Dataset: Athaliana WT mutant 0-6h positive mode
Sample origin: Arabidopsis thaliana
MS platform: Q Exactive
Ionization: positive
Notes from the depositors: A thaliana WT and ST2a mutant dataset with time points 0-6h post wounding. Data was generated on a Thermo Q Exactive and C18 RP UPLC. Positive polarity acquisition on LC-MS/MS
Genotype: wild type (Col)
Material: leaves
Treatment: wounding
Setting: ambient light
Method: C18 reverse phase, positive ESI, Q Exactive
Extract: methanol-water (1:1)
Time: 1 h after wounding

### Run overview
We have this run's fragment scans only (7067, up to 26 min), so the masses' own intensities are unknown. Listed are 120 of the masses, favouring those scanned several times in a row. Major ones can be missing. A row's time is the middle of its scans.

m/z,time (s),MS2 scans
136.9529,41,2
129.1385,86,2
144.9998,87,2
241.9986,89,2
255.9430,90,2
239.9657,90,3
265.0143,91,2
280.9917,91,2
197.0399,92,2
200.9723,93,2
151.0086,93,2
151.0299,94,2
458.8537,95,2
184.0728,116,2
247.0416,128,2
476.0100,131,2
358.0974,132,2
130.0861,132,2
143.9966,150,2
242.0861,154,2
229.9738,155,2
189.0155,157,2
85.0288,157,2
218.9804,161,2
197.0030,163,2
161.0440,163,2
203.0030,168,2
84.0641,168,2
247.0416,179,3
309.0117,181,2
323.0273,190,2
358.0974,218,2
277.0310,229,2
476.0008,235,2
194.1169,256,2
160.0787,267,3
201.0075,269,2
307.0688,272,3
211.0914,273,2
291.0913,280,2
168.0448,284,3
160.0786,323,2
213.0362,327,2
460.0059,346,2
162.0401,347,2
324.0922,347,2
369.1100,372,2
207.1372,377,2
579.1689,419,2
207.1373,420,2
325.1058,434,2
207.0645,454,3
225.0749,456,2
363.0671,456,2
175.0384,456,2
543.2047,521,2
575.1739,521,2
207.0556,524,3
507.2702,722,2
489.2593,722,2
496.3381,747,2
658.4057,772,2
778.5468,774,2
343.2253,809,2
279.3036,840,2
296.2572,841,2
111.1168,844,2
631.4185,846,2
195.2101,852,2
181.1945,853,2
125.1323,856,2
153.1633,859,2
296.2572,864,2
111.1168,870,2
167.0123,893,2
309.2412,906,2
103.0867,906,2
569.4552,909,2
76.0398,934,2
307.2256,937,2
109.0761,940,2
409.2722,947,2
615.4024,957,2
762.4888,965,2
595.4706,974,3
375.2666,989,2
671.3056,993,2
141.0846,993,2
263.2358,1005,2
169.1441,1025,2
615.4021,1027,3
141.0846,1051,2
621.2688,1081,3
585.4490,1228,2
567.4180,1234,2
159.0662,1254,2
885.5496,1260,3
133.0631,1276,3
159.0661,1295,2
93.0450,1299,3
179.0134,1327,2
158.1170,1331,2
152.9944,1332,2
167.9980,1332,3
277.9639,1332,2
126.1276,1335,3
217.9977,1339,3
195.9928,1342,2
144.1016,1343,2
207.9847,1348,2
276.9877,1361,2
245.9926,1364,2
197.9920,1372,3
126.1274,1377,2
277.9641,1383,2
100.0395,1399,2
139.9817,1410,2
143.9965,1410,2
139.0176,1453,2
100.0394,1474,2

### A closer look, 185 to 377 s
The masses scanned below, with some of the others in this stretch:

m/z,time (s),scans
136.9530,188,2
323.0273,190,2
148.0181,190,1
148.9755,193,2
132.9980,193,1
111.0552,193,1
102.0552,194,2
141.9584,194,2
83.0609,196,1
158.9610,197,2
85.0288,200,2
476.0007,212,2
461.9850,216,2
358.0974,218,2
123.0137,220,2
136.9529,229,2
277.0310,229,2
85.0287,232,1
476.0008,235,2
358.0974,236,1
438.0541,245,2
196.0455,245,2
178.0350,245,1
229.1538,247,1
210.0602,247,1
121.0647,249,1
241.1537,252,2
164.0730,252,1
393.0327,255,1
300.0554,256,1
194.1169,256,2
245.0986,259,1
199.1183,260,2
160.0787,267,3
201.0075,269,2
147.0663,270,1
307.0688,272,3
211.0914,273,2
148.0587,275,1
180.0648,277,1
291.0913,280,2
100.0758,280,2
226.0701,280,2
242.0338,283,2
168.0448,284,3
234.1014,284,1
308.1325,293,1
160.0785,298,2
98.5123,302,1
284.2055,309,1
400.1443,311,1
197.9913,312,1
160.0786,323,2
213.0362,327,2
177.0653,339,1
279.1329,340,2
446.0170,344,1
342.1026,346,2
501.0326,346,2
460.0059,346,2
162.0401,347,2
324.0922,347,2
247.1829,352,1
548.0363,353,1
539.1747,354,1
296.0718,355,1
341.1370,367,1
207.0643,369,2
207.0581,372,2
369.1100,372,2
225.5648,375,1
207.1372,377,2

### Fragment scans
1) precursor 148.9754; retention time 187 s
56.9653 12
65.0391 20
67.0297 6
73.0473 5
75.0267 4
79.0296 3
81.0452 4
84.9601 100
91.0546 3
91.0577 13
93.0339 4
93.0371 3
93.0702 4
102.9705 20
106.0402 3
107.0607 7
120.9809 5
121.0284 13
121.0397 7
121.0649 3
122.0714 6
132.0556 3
Losses from the precursor: CH2O2 to 102.9705, CH2O2 + H2O to 84.9601. Formula: undetermined. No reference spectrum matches.

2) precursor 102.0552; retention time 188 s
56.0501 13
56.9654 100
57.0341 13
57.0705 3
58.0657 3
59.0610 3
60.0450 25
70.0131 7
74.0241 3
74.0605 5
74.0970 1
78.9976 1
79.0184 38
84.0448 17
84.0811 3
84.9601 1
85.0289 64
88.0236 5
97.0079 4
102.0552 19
Tentative composition C4H8NO2+.

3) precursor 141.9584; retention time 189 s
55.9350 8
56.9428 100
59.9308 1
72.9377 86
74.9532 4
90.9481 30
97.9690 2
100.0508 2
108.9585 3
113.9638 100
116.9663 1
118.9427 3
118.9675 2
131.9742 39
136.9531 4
Reads as inorganic or metal-containing ion.

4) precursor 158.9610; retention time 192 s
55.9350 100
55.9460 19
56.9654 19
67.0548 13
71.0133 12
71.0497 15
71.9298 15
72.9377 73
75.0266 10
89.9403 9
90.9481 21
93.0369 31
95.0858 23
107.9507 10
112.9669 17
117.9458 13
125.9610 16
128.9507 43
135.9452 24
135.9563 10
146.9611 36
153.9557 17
Reads as inorganic or metal-containing ion.

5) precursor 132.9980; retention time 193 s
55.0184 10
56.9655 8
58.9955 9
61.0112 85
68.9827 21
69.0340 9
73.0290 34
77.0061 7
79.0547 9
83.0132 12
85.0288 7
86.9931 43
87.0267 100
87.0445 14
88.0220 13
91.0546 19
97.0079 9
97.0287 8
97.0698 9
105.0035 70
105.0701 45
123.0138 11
Losses from the precursor: CO to 105.0035, CH2O2 to 86.9931, CH2O2 + H2O to 68.9827. Formula: undetermined. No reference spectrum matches.

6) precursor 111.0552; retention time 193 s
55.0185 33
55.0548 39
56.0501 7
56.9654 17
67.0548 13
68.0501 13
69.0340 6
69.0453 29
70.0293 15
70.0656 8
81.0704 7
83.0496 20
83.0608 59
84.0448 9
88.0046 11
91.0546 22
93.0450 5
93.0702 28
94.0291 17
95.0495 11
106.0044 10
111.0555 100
C5H7N2O+; most likely C5H6N2O as [M+H]+. No structure assigned.
Fragment ions:
  55.0185: C3H3O+
  55.0548: C4H7+
  56.0501: C3H6N+
  68.0501: C4H6N+
  69.0340: C4H5O+
  69.0453: C3H5N2+
  70.0293: C3H4NO+
  83.0608: C4H7N2+
  84.0448: C4H6NO+
  93.0450: C5H5N2+
  94.0291: C5H4NO+
  111.0555: C5H7N2O+ (precursor)

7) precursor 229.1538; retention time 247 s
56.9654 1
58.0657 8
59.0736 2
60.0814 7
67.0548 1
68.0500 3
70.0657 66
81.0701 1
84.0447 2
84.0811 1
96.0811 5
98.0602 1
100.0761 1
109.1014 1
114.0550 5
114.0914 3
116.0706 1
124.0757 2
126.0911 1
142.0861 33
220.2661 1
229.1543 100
Composition C11H21N2O3+; not identified further. Likely class: Carboxylic acids and derivatives.
Fragment ions:
  58.0657: C3H8N+
  60.0814: C3H10N+
  68.0500: C4H6N+
  70.0657: C4H8N+
  96.0811: C6H10N+
  114.0550: C5H8NO2+
  114.0914: C6H12NO+
  142.0861: C7H12NO2+
  229.1543: C11H21N2O3+ (precursor)

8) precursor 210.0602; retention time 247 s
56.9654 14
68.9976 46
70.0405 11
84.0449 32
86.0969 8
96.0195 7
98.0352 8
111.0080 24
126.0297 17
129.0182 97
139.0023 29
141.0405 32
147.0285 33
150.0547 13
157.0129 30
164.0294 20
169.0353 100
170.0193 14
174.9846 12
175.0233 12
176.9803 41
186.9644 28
Composition C6H12NO7+; not identified further.
Fragment ions:
  68.9976: C3HO2+
  111.0080: C5H3O3+
  129.0182: C5H5O4+
  141.0405: C3H9O6+
  147.0285: C5H7O5+
  157.0129: C6H5O5+
  169.0353: C4H9O7+
  175.0233: C6H7O6+

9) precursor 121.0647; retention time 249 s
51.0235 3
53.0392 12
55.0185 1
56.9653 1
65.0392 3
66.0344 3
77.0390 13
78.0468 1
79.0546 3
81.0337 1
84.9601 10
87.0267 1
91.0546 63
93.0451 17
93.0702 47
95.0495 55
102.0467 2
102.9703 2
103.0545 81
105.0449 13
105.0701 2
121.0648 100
Composition C8H9O+; not identified further.
Fragment ions:
  53.0392: C4H5+
  65.0392: C5H5+
  77.0390: C6H5+
  91.0546: C7H7+
  93.0702: C7H9+
  95.0495: C6H7O+
  103.0545: C8H7+
  121.0648: C8H9O+ (precursor)

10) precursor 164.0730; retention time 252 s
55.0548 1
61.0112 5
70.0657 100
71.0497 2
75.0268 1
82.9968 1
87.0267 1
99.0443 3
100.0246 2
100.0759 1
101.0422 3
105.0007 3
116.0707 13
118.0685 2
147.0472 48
Level 3: related to the [M+H]+ ion of Methionine, CSCCC(N)C(=O)O, with +CH2 (+14.0157 Da). So [M+H]+ of C6H13NO2S. Reads as one more CH2 (methylated form or homolog). The scaffold is a hypothesis.
Fragment ions:
  61.0112: C2H5S+
  70.0657: C4H8N+
  75.0268: C3H7S+
  87.0267: C4H7S+
  99.0443: C5H7O2+
  101.0422: C5H9S+
  116.0707: C5H10NO2+
  118.0685: C5H12NS+
  147.0472: C6H11O2S+

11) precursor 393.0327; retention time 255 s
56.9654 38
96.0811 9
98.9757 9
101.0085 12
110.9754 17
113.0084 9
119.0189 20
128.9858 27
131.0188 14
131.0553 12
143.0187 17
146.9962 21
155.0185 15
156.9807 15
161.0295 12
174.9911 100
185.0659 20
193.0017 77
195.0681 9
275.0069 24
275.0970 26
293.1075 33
Fragments with one fitting formula: 96.0811 C6H10N+. Formula: undetermined. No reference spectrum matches.

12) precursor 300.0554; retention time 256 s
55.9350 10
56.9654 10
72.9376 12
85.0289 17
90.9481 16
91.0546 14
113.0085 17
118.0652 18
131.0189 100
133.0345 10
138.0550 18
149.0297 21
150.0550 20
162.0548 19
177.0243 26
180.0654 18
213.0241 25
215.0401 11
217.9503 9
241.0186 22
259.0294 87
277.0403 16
Fragments with one fitting formula: 138.0550 C7H8NO2+, 118.0652 C8H8N+, 91.0546 C7H7+, 85.0289 C4H5O2+. Formula: undetermined. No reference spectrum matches.

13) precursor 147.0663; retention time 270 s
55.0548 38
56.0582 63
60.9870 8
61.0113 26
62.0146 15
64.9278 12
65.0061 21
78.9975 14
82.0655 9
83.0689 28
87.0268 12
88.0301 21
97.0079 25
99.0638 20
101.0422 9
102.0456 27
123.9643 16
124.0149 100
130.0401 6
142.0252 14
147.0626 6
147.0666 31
Composition C6H12NOS+; not identified further. What was isolated is the M+1 isotope of that ion.

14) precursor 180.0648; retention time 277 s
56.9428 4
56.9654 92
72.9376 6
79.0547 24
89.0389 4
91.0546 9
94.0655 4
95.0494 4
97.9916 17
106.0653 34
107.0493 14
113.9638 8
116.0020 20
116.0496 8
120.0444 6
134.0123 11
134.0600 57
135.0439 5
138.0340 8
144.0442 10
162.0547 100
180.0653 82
Composition C9H10NO3+; not identified further. Possibly formed in the source.
Fragment ions:
  79.0547: C6H7+
  89.0389: C7H5+
  91.0546: C7H7+
  106.0653: C7H8N+
  107.0493: C7H7O+
  116.0496: C8H6N+
  120.0444: C7H6NO+
  134.0600: C8H8NO+
  135.0439: C8H7O2+
  144.0442: C9H6NO+
  162.0547: C9H8NO2+
  180.0653: C9H10NO3+ (precursor)

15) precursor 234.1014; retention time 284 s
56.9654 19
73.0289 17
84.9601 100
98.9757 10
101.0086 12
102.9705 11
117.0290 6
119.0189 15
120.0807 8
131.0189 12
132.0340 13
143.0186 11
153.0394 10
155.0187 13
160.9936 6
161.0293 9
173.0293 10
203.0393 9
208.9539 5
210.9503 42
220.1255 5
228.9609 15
Fragments with one fitting formula: 73.0289 C3H5O2+. Formula: undetermined. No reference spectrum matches.

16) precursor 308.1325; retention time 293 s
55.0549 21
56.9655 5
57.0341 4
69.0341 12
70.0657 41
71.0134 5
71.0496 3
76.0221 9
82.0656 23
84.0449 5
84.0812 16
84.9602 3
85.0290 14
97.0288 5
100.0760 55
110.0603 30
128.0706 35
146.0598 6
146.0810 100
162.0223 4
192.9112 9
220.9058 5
C12H22NO8+; most likely C12H21NO8 as [M+H]+. No structure assigned.
Fragment ions:
  55.0549: C4H7+
  57.0341: C3H5O+
  69.0341: C4H5O+
  70.0657: C4H8N+
  71.0134: C3H3O2+
  82.0656: C5H8N+
  84.0449: C4H6NO+
  84.0812: C5H10N+
  85.0290: C4H5O2+
  97.0288: C5H5O2+
  100.0760: C5H10NO+
  110.0603: C6H8NO+
  128.0706: C6H10NO2+
  146.0598: C9H8NO+
  146.0810: C6H12NO3+

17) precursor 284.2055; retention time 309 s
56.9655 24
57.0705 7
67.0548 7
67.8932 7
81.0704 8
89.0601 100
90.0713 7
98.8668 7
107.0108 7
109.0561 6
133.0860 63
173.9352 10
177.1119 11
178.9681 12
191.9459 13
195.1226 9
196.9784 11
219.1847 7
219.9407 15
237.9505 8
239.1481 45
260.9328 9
Tentative composition C12H30NO6+. This spectrum alone may not be enough to confirm it.
Fragment ions:
  57.0705: C4H9+
  67.0548: C5H7+
  81.0704: C6H9+
  89.0601: C4H9O2+
  133.0860: C6H13O3+
  195.1226: C8H19O5+
Candidates for C12H26O6 [M+NH4]+, with the chance of each:
  3,6,9,12,15-Pentaoxaheptadecan-1-ol, CCOCCOCCOCCOCCOCCO (0.32)
  other (0.68)

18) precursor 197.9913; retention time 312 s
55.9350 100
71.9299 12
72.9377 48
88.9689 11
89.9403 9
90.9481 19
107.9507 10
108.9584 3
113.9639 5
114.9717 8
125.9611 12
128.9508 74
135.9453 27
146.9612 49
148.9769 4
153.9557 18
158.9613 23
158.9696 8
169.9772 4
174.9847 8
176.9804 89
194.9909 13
Reads as inorganic or metal-containing ion.

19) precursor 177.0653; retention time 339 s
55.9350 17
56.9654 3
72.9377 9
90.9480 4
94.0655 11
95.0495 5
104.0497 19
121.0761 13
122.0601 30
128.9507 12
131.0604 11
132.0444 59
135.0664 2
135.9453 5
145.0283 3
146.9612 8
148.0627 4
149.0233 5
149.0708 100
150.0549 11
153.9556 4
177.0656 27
Composition C9H9N2O2+; not identified further.
Fragment ions:
  94.0655: C6H8N+
  95.0495: C6H7O+
  104.0497: C7H6N+
  121.0761: C7H9N2+
  122.0601: C7H8NO+
  131.0604: C8H7N2+
  132.0444: C8H6NO+
  149.0708: C8H9N2O+
  150.0549: C8H8NO2+
  177.0656: C9H9N2O2+ (precursor)

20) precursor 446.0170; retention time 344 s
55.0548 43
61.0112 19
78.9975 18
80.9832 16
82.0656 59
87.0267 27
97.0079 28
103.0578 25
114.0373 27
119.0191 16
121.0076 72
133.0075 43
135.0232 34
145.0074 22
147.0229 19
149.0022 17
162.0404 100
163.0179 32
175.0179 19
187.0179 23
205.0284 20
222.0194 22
Fragments with one fitting formula: 82.0656 C5H8N+, 55.0548 C4H7+. Formula: undetermined. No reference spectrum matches.

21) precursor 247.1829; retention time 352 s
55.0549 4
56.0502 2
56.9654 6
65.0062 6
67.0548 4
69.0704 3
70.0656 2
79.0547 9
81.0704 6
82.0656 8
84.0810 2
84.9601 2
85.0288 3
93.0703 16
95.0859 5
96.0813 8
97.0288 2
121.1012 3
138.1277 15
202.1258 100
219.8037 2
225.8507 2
Losses from the precursor: C2H7N to 202.1258. Fragments with one fitting formula: 96.0813 C6H10N+, 82.0656 C5H8N+, 81.0704 C6H9+, 79.0547 C6H7+. Ranked ion formulas (unconfirmed): C12H27N2OS+ 0.48. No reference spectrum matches.

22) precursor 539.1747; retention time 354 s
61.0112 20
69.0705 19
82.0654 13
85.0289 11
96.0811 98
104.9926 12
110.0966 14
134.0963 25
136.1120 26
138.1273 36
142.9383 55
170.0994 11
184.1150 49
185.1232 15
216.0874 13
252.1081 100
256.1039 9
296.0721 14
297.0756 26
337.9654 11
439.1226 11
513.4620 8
Fragments with one fitting formula: 136.1120 C9H14N+, 134.0963 C9H12N+, 110.0966 C7H12N+, 96.0811 C6H10N+, 85.0289 C4H5O2+, 82.0654 C5H8N+, 69.0705 C5H9+. Formula: undetermined. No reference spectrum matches.

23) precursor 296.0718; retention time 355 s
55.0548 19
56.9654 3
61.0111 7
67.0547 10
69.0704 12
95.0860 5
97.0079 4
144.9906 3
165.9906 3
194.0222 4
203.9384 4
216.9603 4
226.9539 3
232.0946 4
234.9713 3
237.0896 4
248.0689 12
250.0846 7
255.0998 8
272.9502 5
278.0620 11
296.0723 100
Losses from the precursor: H2O to 278.0620, CH4S to 248.0689. Fragments with one fitting formula: 95.0860 C7H11+, 69.0704 C5H9+, 67.0547 C5H7+, 55.0548 C4H7+. Ranked ion formulas (unconfirmed): C10H19NO5PS+ 0.34. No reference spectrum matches.

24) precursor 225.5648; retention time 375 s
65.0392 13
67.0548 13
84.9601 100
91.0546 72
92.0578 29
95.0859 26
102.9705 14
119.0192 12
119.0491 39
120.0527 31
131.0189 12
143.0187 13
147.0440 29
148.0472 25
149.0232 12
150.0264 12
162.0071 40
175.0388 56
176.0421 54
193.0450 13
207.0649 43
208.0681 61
Formula: undetermined. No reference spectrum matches.

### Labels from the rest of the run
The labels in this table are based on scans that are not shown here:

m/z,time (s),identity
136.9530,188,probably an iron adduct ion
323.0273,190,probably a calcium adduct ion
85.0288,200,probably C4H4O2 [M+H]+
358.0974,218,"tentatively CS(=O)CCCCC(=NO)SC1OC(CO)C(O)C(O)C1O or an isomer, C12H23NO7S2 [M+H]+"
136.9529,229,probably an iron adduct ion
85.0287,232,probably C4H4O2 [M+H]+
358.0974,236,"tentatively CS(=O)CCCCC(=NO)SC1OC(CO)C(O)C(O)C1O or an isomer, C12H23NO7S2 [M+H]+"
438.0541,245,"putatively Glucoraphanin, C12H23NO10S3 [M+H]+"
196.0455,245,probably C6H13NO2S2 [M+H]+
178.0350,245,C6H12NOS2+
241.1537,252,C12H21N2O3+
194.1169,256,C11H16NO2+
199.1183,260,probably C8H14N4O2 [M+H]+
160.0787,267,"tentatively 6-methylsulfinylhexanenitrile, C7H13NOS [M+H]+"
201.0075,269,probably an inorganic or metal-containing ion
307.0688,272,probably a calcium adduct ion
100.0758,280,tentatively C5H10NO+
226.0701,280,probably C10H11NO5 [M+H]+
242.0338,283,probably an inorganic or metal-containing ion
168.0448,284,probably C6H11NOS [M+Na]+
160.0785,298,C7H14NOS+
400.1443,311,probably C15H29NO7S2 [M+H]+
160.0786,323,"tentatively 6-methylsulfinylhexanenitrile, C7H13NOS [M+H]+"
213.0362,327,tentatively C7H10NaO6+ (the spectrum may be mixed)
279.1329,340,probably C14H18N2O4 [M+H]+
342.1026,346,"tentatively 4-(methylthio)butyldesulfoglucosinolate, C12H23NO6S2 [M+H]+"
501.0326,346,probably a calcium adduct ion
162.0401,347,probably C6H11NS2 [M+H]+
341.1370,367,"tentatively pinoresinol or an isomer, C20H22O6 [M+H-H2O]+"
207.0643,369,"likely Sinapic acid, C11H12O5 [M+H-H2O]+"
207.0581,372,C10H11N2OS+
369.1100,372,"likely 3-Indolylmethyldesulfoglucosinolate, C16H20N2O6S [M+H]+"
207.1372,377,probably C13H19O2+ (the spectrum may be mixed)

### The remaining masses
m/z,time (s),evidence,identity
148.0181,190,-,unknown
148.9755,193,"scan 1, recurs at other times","unknown (perhaps background, or a peak's tail)"
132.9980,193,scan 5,unknown
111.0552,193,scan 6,probably C5H6N2O [M+H]+
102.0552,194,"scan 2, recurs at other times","tentatively C4H8NO2+ (perhaps background, or a peak's tail)"
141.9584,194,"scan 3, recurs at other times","probably an inorganic or metal-containing ion (perhaps background, or a peak's tail)"
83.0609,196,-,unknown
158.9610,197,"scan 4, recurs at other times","probably an inorganic or metal-containing ion (perhaps background, or a peak's tail)"
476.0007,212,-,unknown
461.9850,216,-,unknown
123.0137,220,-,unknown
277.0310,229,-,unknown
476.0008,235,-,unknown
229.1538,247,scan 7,C11H21N2O3+
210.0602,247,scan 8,C6H12NO7+
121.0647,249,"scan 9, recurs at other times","C8H9O+ (perhaps background, or a peak's tail)"
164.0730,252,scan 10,probably C6H13NO2S [M+H]+
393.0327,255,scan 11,unknown
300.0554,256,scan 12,unknown
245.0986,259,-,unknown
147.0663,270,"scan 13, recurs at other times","perhaps an isotope peak of C6H12NOS+ (perhaps background, or a peak's tail)"
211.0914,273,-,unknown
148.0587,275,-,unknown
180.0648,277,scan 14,C9H10NO3+
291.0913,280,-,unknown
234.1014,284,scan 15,unknown
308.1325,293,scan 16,probably C12H21NO8 [M+H]+
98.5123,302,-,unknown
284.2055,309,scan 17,tentatively C12H30NO6+
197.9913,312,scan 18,probably an inorganic or metal-containing ion
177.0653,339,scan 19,C9H9N2O2+
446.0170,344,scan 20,unknown
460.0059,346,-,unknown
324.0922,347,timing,probably [M+H-H2O]+ of the molecule that gives 342.1026 (tentatively 4-(methylthio)butyldesulfoglucosinolate)
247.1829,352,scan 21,unknown
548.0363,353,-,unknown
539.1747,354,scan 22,unknown
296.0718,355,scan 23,unknown
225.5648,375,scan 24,unknown

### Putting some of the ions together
- At 346 s, 2 masses probably come from one molecule, tentatively 4-(methylthio)butyldesulfoglucosinolate (C12H23NO6S2): 342.1026 [M+H]+ and 324.0922 [M+H-H2O]+.